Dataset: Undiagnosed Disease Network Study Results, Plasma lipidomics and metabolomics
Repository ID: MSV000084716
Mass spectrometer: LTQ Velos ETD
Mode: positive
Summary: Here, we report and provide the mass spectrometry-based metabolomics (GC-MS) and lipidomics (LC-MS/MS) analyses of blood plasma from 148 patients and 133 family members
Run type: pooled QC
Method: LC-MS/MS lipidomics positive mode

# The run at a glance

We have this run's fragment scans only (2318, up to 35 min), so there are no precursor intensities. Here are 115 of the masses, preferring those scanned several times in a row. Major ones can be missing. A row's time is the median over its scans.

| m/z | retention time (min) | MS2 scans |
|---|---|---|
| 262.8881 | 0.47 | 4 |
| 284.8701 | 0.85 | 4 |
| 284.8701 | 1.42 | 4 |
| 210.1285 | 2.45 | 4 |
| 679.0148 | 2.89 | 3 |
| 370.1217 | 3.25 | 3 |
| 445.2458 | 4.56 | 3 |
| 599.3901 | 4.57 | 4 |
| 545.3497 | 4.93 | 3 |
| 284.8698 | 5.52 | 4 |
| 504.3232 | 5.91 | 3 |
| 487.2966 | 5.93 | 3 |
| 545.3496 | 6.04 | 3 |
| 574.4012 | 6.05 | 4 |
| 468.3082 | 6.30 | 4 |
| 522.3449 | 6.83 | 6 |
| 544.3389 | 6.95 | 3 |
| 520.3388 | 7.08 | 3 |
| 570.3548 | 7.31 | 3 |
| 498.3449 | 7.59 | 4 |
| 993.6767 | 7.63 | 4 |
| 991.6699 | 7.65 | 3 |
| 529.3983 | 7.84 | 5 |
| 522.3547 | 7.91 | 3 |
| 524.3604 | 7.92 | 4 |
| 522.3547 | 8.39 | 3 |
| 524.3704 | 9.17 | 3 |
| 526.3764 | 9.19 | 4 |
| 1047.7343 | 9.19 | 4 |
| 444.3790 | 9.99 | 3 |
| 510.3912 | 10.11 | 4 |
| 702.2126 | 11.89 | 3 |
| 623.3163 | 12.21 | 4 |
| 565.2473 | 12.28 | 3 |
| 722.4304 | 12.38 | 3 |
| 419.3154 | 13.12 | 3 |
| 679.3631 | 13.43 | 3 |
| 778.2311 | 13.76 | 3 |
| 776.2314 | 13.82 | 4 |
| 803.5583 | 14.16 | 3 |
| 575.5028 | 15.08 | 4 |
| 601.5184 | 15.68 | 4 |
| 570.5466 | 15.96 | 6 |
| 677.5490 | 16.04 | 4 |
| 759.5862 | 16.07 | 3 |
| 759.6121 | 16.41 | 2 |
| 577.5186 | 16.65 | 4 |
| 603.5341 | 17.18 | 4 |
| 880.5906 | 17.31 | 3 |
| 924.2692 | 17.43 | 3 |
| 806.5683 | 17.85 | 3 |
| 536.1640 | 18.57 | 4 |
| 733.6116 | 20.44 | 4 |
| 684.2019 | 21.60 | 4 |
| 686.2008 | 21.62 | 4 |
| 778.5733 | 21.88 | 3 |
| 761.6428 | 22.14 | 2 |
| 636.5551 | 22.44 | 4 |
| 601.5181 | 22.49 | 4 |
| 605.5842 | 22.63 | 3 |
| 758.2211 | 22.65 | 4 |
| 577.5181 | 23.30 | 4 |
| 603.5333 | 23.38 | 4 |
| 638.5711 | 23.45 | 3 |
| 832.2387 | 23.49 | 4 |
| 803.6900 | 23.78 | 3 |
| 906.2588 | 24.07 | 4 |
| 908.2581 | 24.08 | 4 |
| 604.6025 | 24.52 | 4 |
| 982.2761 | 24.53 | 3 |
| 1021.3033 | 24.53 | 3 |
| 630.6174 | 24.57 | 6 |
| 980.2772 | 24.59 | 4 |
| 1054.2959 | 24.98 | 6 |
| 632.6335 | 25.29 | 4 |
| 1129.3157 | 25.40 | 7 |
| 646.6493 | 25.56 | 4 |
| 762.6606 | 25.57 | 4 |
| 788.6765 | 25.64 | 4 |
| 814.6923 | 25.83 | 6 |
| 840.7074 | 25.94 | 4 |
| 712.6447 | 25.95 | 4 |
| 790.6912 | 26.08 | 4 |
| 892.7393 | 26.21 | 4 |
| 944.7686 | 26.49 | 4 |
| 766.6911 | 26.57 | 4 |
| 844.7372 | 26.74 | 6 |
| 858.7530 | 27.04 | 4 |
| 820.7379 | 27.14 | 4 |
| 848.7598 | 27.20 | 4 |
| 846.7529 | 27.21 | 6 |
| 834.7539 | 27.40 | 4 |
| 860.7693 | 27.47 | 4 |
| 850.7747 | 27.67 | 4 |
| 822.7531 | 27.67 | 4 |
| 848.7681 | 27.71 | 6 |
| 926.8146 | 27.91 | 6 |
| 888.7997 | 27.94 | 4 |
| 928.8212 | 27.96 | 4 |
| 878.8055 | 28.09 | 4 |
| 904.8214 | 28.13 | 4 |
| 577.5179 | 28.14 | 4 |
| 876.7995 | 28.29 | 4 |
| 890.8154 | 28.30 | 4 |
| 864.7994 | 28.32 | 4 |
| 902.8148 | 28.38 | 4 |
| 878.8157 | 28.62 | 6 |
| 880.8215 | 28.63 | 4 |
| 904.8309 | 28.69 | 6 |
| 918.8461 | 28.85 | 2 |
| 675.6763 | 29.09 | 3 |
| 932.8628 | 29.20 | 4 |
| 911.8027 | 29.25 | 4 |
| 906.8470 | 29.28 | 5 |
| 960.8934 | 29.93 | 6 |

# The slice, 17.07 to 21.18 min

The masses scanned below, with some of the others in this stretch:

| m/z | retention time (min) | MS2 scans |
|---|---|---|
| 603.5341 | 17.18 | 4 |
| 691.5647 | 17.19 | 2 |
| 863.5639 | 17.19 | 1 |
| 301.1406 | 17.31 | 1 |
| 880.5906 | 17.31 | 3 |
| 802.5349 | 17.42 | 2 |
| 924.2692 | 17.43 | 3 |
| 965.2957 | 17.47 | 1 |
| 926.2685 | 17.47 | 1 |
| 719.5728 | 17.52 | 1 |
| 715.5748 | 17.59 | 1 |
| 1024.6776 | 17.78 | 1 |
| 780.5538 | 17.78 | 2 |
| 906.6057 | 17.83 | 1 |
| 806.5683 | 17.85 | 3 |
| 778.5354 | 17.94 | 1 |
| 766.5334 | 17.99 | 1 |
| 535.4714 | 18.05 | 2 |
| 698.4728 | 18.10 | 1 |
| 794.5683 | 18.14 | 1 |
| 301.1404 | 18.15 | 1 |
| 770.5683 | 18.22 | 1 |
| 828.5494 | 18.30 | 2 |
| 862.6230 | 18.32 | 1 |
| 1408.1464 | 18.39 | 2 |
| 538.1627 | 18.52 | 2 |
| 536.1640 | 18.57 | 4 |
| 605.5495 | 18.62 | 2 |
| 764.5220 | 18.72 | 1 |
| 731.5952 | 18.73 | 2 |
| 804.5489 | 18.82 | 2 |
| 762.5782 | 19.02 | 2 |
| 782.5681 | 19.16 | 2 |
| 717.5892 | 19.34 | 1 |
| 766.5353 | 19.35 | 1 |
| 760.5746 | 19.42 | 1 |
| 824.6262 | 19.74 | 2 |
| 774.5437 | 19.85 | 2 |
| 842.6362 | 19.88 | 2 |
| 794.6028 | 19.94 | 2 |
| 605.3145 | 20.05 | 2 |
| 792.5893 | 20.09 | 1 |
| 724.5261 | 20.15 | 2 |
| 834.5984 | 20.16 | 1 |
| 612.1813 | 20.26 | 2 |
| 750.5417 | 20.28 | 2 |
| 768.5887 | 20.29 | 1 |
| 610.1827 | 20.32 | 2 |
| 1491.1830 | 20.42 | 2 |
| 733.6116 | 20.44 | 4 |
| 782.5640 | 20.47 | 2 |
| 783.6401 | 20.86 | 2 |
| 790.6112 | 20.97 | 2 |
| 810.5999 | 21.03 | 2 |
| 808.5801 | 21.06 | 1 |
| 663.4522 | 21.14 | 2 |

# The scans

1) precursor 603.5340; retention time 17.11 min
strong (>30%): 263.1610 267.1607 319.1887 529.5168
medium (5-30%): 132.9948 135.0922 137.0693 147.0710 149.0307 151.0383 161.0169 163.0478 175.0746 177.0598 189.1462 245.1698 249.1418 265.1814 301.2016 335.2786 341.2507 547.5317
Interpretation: Ion formula C39H71O4+; adduct and structure open. A better scan would help confirm this.

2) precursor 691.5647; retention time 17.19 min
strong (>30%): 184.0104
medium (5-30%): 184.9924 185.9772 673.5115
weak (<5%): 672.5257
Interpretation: Reads as inorganic or metal-containing ion. A better scan would help confirm this.

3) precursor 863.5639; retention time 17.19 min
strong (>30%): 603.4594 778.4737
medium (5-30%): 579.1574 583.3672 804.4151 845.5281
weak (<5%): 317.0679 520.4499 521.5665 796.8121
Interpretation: Ion formula probably C45H84O13P+. A better scan would help confirm this.

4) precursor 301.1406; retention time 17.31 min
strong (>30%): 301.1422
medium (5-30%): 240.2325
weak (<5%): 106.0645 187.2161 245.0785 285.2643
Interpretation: Ion formula probably C16H22NaO4+.

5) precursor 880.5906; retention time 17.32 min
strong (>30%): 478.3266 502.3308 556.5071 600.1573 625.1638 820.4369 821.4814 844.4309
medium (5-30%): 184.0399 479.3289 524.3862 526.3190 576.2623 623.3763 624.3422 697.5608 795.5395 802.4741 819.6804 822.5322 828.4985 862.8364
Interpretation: Ion formula probably C45H87NO13P+. A better scan would help confirm this. Some main peaks are unassigned, so the spectrum may be mixed.

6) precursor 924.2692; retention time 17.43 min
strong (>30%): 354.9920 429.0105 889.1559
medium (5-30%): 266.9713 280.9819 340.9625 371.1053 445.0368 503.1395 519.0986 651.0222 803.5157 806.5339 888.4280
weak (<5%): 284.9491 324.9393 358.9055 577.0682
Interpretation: Reads as siloxane background ion. A better scan would help confirm this.

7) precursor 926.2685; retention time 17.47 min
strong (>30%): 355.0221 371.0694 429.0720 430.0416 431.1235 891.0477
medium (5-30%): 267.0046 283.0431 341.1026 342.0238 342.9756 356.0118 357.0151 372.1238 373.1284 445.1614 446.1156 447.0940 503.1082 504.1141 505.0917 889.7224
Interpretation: Reads as siloxane background ion. A better scan would help confirm this.

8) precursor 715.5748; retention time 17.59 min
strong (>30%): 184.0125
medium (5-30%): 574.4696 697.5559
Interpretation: Probably SM 35:2;O2, C40H79N2O6P, as [M+H]+. A better scan would help confirm this.

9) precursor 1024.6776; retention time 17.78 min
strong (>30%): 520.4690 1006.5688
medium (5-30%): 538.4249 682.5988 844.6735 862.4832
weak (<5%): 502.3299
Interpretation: Ion formula probably C52H98NO18+. A better scan would help confirm this. Some main peaks are unassigned, so the spectrum may be mixed.

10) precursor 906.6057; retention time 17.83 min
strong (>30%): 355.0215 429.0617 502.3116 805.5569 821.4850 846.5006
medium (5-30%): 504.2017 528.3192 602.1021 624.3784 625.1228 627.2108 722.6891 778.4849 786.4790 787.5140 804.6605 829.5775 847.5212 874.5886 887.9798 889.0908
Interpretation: Ion formula probably C47H89NO13P+. This ion alone may not settle the call.

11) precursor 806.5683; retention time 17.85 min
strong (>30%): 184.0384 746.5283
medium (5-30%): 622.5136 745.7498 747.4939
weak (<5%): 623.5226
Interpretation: Ion formula probably C46H81NO8P+.

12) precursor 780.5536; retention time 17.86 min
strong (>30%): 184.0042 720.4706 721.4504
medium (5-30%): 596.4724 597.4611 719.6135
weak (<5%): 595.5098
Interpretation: Ion formula probably C44H79NO8P+. A better scan would help confirm this.

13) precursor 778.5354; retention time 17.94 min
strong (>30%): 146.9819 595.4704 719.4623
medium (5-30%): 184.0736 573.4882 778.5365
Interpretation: Ion formula probably C42H78NNaO8P+.
Annotated peaks: m/z 146.9819 C2H5NaO4P+ | m/z 719.4623 C39H69NaO8P+ | m/z 778.5365 C42H78NNaO8P+ (precursor)

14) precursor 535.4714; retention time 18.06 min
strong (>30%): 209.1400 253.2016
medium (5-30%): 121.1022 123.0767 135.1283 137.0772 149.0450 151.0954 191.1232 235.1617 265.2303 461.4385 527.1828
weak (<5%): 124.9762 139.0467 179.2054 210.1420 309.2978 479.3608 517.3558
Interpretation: Ion formula C34H63O4+; adduct and structure open. A better scan would help confirm this. Some main peaks are unassigned, so the spectrum may be mixed.

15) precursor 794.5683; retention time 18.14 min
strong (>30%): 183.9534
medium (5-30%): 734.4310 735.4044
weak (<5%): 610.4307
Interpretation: Ion formula probably C45H81NO8P+. Some main peaks are unassigned, so the spectrum may be mixed.

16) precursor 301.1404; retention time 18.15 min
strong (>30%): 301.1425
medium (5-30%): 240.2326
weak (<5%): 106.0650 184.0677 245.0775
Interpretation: Ion formula probably C16H22NaO4+.

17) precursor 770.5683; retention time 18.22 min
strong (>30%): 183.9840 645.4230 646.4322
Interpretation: Ion formula probably C43H81NO8P+. A better scan would help confirm this. Some main peaks are unassigned, so the spectrum may be mixed.

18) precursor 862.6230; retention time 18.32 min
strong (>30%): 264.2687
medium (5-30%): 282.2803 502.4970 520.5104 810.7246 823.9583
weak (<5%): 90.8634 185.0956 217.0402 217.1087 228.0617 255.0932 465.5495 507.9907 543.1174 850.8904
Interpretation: Tentatively the lipid Hex2Cer 34:1;O2 (C46H87NO13, [M+H]+). A better scan would help confirm this.
Annotated peaks: m/z 264.2687 C18H34N+ | m/z 282.2803 C18H36NO+ | m/z 502.4970 C34H64NO+ | m/z 520.5104 C34H66NO2+

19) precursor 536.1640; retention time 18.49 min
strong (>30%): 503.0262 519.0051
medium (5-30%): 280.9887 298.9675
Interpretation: Reads as siloxane background ion. A better scan would help confirm this.

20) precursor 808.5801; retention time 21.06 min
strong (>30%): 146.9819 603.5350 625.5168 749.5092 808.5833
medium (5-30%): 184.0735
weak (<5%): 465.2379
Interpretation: Ion formula probably C44H84NNaO8P+. Class: Glycerophospholipids.
Annotated peaks: m/z 146.9819 C2H5NaO4P+ | m/z 749.5092 C41H75NaO8P+ | m/z 808.5833 C44H84NNaO8P+ (precursor)

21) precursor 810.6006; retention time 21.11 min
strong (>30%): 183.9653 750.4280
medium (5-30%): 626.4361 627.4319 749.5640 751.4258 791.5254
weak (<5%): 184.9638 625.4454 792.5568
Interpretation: Ion formula probably C46H85NO8P+. A better scan would help confirm this. Some main peaks are unassigned, so the spectrum may be mixed.

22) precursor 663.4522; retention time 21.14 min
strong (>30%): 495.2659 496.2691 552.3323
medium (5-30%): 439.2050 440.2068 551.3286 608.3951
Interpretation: Likely Tris(2,4-di-tert-butylphenyl)phosphate, CC(C)(C)c1ccc(OP(=O)(Oc2ccc(C(C)(C)C)cc2C(C)(C)C)Oc2ccc(C(C)(C)C)cc2C(C)(C)C)c(C(C)(C)C)c1 (C42H63O4P, [M+H]+).

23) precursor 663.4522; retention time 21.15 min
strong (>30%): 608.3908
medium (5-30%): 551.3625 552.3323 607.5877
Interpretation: Ion formula C42H64O4P+; adduct and structure open. A better scan would help confirm this. Some main peaks are unassigned, so the spectrum may be mixed.

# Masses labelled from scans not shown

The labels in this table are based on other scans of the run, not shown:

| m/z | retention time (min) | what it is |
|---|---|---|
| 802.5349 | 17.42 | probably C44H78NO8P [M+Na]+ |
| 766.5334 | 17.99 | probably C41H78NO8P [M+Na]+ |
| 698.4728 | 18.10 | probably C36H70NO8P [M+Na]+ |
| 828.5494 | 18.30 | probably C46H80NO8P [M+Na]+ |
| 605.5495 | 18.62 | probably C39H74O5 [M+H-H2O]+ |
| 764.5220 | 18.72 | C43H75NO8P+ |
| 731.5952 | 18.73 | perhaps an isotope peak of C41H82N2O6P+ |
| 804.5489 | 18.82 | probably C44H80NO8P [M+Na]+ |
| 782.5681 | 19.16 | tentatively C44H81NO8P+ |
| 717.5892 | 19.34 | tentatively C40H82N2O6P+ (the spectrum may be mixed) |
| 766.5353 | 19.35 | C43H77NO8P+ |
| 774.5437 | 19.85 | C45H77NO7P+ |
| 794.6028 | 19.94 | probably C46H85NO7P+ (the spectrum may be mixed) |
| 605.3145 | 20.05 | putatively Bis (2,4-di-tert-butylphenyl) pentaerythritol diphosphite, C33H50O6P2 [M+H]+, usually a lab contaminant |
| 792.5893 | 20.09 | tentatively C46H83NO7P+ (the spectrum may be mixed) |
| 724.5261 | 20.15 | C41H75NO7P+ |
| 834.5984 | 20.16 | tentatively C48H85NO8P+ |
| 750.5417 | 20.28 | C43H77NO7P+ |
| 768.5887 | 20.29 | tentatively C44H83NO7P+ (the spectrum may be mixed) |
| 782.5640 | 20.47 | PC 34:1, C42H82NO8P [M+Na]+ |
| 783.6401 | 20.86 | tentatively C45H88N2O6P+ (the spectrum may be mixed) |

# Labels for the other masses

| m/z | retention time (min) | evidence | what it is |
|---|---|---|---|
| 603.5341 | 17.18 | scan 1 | probably C39H71O4+ |
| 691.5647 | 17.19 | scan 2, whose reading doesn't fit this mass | unknown |
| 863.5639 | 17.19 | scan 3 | tentatively C45H84O13P+ |
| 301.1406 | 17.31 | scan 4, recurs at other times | tentatively C16H22NaO4+ (perhaps background, or a peak's tail) |
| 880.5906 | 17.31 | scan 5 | tentatively C45H87NO13P+ (the spectrum may be mixed) |
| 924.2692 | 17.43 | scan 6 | probably a siloxane background ion |
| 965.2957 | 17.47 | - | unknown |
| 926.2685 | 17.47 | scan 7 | probably a siloxane background ion |
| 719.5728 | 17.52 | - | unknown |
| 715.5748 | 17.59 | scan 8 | likely SM 35:2;O2, C40H79N2O6P [M+H]+ |
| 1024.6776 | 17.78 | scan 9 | tentatively C52H98NO18+ (the spectrum may be mixed) |
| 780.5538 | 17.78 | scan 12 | tentatively C44H79NO8P+ |
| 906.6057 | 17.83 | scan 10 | tentatively C47H89NO13P+ |
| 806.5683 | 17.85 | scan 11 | tentatively C46H81NO8P+ |
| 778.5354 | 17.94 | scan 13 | tentatively C42H78NNaO8P+ |
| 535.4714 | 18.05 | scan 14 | probably C34H63O4+ (the spectrum may be mixed) |
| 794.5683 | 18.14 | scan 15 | tentatively C45H81NO8P+ (the spectrum may be mixed) |
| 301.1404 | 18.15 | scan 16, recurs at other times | tentatively C16H22NaO4+ (perhaps background, or a peak's tail) |
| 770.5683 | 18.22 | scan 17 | tentatively C43H81NO8P+ (the spectrum may be mixed) |
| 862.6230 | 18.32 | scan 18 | tentatively Hex2Cer 34:1;O2, C46H87NO13 [M+H]+ |
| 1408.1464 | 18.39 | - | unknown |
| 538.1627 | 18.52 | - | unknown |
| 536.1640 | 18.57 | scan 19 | probably a siloxane background ion |
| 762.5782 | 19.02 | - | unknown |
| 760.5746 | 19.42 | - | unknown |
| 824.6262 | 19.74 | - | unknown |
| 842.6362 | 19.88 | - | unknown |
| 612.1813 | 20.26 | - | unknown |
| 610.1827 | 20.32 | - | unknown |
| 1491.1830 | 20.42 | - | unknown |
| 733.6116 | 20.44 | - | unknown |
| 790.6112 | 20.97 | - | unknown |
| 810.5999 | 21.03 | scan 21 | tentatively C46H85NO8P+ (the spectrum may be mixed) |
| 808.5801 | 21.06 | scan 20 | tentatively C44H84NNaO8P+ |
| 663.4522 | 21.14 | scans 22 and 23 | likely Tris(2,4-di-tert-butylphenyl)phosphate, C42H63O4P [M+H]+, usually a lab contaminant |